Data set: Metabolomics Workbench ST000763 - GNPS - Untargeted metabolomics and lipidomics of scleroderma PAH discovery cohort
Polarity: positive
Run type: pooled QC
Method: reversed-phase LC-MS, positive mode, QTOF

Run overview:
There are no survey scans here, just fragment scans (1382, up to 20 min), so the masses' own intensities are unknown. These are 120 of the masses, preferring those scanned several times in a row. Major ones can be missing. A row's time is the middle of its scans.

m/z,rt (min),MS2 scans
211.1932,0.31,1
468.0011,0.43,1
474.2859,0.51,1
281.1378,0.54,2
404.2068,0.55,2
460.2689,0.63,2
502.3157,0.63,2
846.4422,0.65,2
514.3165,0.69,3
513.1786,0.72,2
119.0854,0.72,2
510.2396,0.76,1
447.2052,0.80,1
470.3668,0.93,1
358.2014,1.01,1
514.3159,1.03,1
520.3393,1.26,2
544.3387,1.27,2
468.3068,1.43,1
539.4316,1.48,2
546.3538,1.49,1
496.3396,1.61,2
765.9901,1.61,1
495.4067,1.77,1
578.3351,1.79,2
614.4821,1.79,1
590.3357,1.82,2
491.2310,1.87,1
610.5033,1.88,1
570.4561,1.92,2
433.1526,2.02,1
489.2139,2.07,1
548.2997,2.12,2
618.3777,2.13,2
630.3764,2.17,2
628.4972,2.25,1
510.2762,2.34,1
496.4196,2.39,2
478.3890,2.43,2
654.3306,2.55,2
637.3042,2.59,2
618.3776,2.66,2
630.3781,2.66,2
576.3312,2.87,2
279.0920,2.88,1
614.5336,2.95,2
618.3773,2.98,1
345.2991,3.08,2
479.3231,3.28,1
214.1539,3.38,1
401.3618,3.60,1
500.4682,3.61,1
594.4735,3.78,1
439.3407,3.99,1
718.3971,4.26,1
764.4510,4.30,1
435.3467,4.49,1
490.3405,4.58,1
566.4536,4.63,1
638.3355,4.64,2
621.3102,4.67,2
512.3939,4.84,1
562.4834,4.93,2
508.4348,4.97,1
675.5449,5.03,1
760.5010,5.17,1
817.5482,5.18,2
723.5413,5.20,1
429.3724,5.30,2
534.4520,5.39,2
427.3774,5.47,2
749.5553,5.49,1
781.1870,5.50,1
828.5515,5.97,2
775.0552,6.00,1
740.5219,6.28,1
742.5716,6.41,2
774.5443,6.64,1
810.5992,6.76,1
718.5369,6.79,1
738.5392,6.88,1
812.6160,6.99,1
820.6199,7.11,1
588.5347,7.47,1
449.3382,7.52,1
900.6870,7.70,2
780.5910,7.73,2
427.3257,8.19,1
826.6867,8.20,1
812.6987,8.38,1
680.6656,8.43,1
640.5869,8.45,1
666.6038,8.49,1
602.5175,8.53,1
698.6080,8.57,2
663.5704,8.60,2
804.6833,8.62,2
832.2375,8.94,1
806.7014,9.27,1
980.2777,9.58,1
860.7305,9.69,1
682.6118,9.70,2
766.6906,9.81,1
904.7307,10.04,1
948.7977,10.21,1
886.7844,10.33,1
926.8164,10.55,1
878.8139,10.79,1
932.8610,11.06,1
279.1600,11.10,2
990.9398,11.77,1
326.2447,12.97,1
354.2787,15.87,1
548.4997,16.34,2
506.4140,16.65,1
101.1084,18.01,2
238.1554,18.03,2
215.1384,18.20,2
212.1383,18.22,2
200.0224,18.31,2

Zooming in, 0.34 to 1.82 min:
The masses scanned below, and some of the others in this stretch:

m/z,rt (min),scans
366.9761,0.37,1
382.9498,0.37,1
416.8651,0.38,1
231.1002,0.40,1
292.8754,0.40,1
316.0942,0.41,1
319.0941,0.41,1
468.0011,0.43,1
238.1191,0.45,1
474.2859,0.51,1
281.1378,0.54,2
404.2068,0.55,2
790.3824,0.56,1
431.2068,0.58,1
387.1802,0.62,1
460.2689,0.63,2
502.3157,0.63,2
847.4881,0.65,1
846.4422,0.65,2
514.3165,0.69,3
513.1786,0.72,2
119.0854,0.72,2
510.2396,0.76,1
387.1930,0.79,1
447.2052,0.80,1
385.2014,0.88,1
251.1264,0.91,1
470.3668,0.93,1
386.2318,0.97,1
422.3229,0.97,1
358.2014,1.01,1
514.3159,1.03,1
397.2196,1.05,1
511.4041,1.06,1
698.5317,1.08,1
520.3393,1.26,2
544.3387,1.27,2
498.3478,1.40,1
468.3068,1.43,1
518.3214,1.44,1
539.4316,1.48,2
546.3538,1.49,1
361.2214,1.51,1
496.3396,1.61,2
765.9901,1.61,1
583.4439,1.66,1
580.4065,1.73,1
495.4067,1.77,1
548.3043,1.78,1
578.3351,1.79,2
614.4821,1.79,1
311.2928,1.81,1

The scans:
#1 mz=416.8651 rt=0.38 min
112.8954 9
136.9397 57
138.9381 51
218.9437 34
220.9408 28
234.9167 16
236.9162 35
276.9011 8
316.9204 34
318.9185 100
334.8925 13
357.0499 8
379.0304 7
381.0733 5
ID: Likely inorganic or metal-containing ion.

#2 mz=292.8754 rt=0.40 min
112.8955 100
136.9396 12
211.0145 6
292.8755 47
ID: Likely salt cluster ion: C2H6O6ClPNaK2+.

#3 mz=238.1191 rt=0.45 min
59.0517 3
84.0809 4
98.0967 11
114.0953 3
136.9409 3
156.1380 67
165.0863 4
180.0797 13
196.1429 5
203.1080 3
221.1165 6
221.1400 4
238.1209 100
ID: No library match. No confident formula. Low-mass fragments fit 98.0967 C6H12N+, 84.0809 C5H10N+.

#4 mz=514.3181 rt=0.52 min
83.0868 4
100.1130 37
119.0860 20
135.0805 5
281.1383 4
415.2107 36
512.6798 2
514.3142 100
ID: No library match. Candidate ion formulas, none certain: C30H44NO6+ 0.15. Low-mass fragments fit 119.0860 C9H11+, 100.1130 C6H14N+.

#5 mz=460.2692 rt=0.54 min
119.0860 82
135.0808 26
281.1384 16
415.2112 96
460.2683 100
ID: Ion formula probably C26H38NO6+.
Peaks: 119.0860: C9H11+; 135.0808: C9H11O+; 281.1384: C15H21O5+; 415.2112: C24H31O6+; 460.2683: C26H38NO6+ precursor

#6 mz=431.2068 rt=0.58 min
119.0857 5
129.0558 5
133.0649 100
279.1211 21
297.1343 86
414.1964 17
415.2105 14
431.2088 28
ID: Ion C24H31O7+, likely [M+H]+ of C24H30O7; structure open.
Peaks: 119.0857: C9H11+; 133.0649: C9H9O+; 297.1343: C15H21O6+; 431.2088: C24H31O7+ precursor

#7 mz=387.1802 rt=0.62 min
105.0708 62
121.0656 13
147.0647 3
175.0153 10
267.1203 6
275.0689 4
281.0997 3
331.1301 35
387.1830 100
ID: Tentatively Cc1ccc(C2OC3COC(c4ccc(C)cc4)OC3C(C(O)CO)O2)cc1 (C22H26O6, [M+H]+).
Peaks: 105.0708: C8H9+; 121.0656: C8H9O+; 147.0647: C6H11O4+; 387.1830: C22H27O6+ precursor
Chance of each structure for C22H26O6 [M+H]+: Cc1ccc(C2OC3COC(c4ccc(C)cc4)OC3C(C(O)CO)O2)cc1, p=0.51; Cc1ccc(C2OCC(C(O)C(O)C3COC(c4ccc(C)cc4)O3)O2)cc1, p=0.05; something else, p=0.44

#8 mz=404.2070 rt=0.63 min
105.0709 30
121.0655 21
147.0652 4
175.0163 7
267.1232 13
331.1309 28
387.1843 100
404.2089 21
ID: Elutes with scan 7, and the two masses fit one molecule, C22H26O6, as [M+H]+ there and [M+NH4]+ here. So this ion is probably C22H30NO6+.

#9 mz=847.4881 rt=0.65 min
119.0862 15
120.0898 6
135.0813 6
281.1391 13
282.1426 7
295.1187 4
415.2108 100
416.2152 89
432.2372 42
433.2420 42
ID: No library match. No confident formula. Low-mass fragments fit 135.0813 C9H11O+, 119.0862 C9H11+.

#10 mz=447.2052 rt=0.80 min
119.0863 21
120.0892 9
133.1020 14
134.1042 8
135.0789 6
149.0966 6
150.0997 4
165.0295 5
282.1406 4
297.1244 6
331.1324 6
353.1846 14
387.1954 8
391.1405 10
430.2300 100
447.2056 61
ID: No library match. No confident formula. Low-mass fragments fit 149.0966 C10H13O+, 133.1020 C10H13+, 119.0863 C9H11+.

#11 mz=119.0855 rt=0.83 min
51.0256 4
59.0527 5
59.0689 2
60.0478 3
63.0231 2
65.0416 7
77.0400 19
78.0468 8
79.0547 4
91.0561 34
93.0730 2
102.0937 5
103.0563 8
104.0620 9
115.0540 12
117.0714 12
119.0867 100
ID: Composition C9H11+; not identified further. Possibly formed in the source.

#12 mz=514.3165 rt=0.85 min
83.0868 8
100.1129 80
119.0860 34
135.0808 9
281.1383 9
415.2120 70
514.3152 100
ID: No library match. Candidate ion formulas, none certain: C30H44NO6+ 0.60. Under C30H44NO6+: assigned product ions: 415.2120 C24H31O6+, 281.1383 C15H21O5+, 135.0808 C9H11O+, 119.0860 C9H11+, 100.1129 C6H14N+.

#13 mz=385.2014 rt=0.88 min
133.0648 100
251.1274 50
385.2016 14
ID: Composition C23H29O5+; not identified further.
Peaks: 133.0648: C9H9O+; 251.1274: C14H19O4+; 385.2016: C23H29O5+ precursor

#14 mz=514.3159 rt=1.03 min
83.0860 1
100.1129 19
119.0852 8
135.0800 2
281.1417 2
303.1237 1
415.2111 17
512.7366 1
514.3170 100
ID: Ion formula probably C30H44NO6+. This scan alone may not settle the call.
Peaks: 83.0860: C6H11+; 100.1129: C6H14N+; 119.0852: C9H11+; 135.0800: C9H11O+; 281.1417: C18H19NO2+•; 303.1237: C17H19O5+; 415.2111: C24H31O6+; 514.3170: C30H44NO6+ precursor

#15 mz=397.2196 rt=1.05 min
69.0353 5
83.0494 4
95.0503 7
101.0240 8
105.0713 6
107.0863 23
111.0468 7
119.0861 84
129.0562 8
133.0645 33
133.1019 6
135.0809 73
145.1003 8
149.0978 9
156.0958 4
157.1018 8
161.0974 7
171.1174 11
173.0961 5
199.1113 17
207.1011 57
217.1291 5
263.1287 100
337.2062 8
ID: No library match. No confident formula. Low-mass fragments fit 171.1174 C13H15+, 157.1018 C12H13+, 135.0809 C9H11O+, 133.1019 C10H13+, 119.0861 C9H11+, 107.0863 C8H11+, 101.0240 C4H5O3+.

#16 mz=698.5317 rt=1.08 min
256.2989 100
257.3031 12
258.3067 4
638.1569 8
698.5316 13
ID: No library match. Candidate ion formulas, none certain: C36H77NO9P+ 0.21.

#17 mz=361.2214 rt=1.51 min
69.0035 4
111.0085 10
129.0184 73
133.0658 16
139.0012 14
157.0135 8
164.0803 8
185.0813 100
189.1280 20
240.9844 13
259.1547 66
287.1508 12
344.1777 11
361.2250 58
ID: Likely Tributyl citrate, CCCCOC(=O)CC(O)(CC(=O)OCCCC)C(=O)OCCCC (C18H32O7, [M+H]+). Class: Carboxylic acids and derivatives.
Peaks: 111.0085: C5H3O3+; 129.0184: C5H5O4+; 133.0658: C9H9O+; 157.0135: C6H5O5+; 185.0813: C9H13O4+; 189.1280: C13H17O+; 259.1547: C13H23O5+; 287.1508: C14H23O6+; 361.2250: C18H33O7+ precursor
Chance of each structure for C18H32O7 [M+H]+: Tributyl citrate, CCCCOC(=O)CC(O)(CC(=O)OCCCC)C(=O)OCCCC, p=0.87; something else, p=0.13

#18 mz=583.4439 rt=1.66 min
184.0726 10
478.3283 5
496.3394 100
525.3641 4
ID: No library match. Candidate ion formulas, none certain: C29H64N2O7P+ 0.14.

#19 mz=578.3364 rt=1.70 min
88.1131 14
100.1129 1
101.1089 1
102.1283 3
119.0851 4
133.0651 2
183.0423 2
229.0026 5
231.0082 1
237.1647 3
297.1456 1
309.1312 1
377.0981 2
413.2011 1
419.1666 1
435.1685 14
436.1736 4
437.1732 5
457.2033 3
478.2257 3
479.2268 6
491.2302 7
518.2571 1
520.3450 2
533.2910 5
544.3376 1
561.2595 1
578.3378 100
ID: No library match. No confident formula. Low-mass fragments fit 119.0851 C9H11+, 102.1283 C6H16N+, 100.1129 C6H14N+, 88.1131 C5H14N+.

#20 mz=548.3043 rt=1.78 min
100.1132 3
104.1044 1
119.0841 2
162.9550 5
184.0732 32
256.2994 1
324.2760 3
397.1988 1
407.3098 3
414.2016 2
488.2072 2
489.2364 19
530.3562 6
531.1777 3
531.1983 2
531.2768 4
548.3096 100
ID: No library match. No confident formula.

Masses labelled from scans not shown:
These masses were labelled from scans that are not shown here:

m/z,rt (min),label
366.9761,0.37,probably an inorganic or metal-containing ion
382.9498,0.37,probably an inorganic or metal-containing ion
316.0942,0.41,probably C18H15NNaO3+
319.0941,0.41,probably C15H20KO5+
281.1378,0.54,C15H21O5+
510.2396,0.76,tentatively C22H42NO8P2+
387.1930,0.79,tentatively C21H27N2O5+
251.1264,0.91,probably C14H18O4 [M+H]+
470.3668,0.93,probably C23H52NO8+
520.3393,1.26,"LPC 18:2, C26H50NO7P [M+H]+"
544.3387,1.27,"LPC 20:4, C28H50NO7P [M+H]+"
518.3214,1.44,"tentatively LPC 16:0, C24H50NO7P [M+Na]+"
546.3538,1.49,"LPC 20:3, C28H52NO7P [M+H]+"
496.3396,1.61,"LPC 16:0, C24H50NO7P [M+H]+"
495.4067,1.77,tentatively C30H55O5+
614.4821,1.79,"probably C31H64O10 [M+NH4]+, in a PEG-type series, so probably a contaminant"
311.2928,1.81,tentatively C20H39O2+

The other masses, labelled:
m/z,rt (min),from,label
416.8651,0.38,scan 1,probably an inorganic or metal-containing ion
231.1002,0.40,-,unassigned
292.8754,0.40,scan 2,probably a salt cluster ion
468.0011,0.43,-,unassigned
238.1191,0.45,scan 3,unassigned
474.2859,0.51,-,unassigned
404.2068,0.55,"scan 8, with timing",probably [M+NH4]+ of the molecule that gives 387.1802 (C22H26O6)
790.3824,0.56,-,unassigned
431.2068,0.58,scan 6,probably C24H30O7 [M+H]+
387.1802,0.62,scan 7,"tentatively Cc1ccc(C2OC3COC(c4ccc(C)cc4)OC3C(C(O)CO)O2)cc1, C22H26O6 [M+H]+"
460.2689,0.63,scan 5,tentatively C26H38NO6+
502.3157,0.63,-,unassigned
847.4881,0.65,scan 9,unassigned
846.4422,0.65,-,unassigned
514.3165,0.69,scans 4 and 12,unassigned
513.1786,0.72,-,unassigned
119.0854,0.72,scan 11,probably C9H11+
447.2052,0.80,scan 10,unassigned
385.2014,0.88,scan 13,C23H29O5+
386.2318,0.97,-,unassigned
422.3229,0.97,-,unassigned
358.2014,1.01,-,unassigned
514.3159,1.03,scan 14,tentatively C30H44NO6+
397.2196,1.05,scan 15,unassigned
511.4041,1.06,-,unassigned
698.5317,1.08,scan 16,unassigned
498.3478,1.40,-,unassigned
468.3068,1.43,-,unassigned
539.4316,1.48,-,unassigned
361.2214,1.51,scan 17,"likely Tributyl citrate, C18H32O7 [M+H]+, usually a lab contaminant"
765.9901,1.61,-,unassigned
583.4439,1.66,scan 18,unassigned
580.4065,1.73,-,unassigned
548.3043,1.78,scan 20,unassigned
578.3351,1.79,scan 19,unassigned

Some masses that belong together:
- At 0.62 min, 2 masses probably come from one molecule, tentatively Cc1ccc(C2OC3COC(c4ccc(C)cc4)OC3C(C(O)CO)O2)cc1 (C22H26O6): 387.1802 [M+H]+ and 404.2068 [M+NH4]+.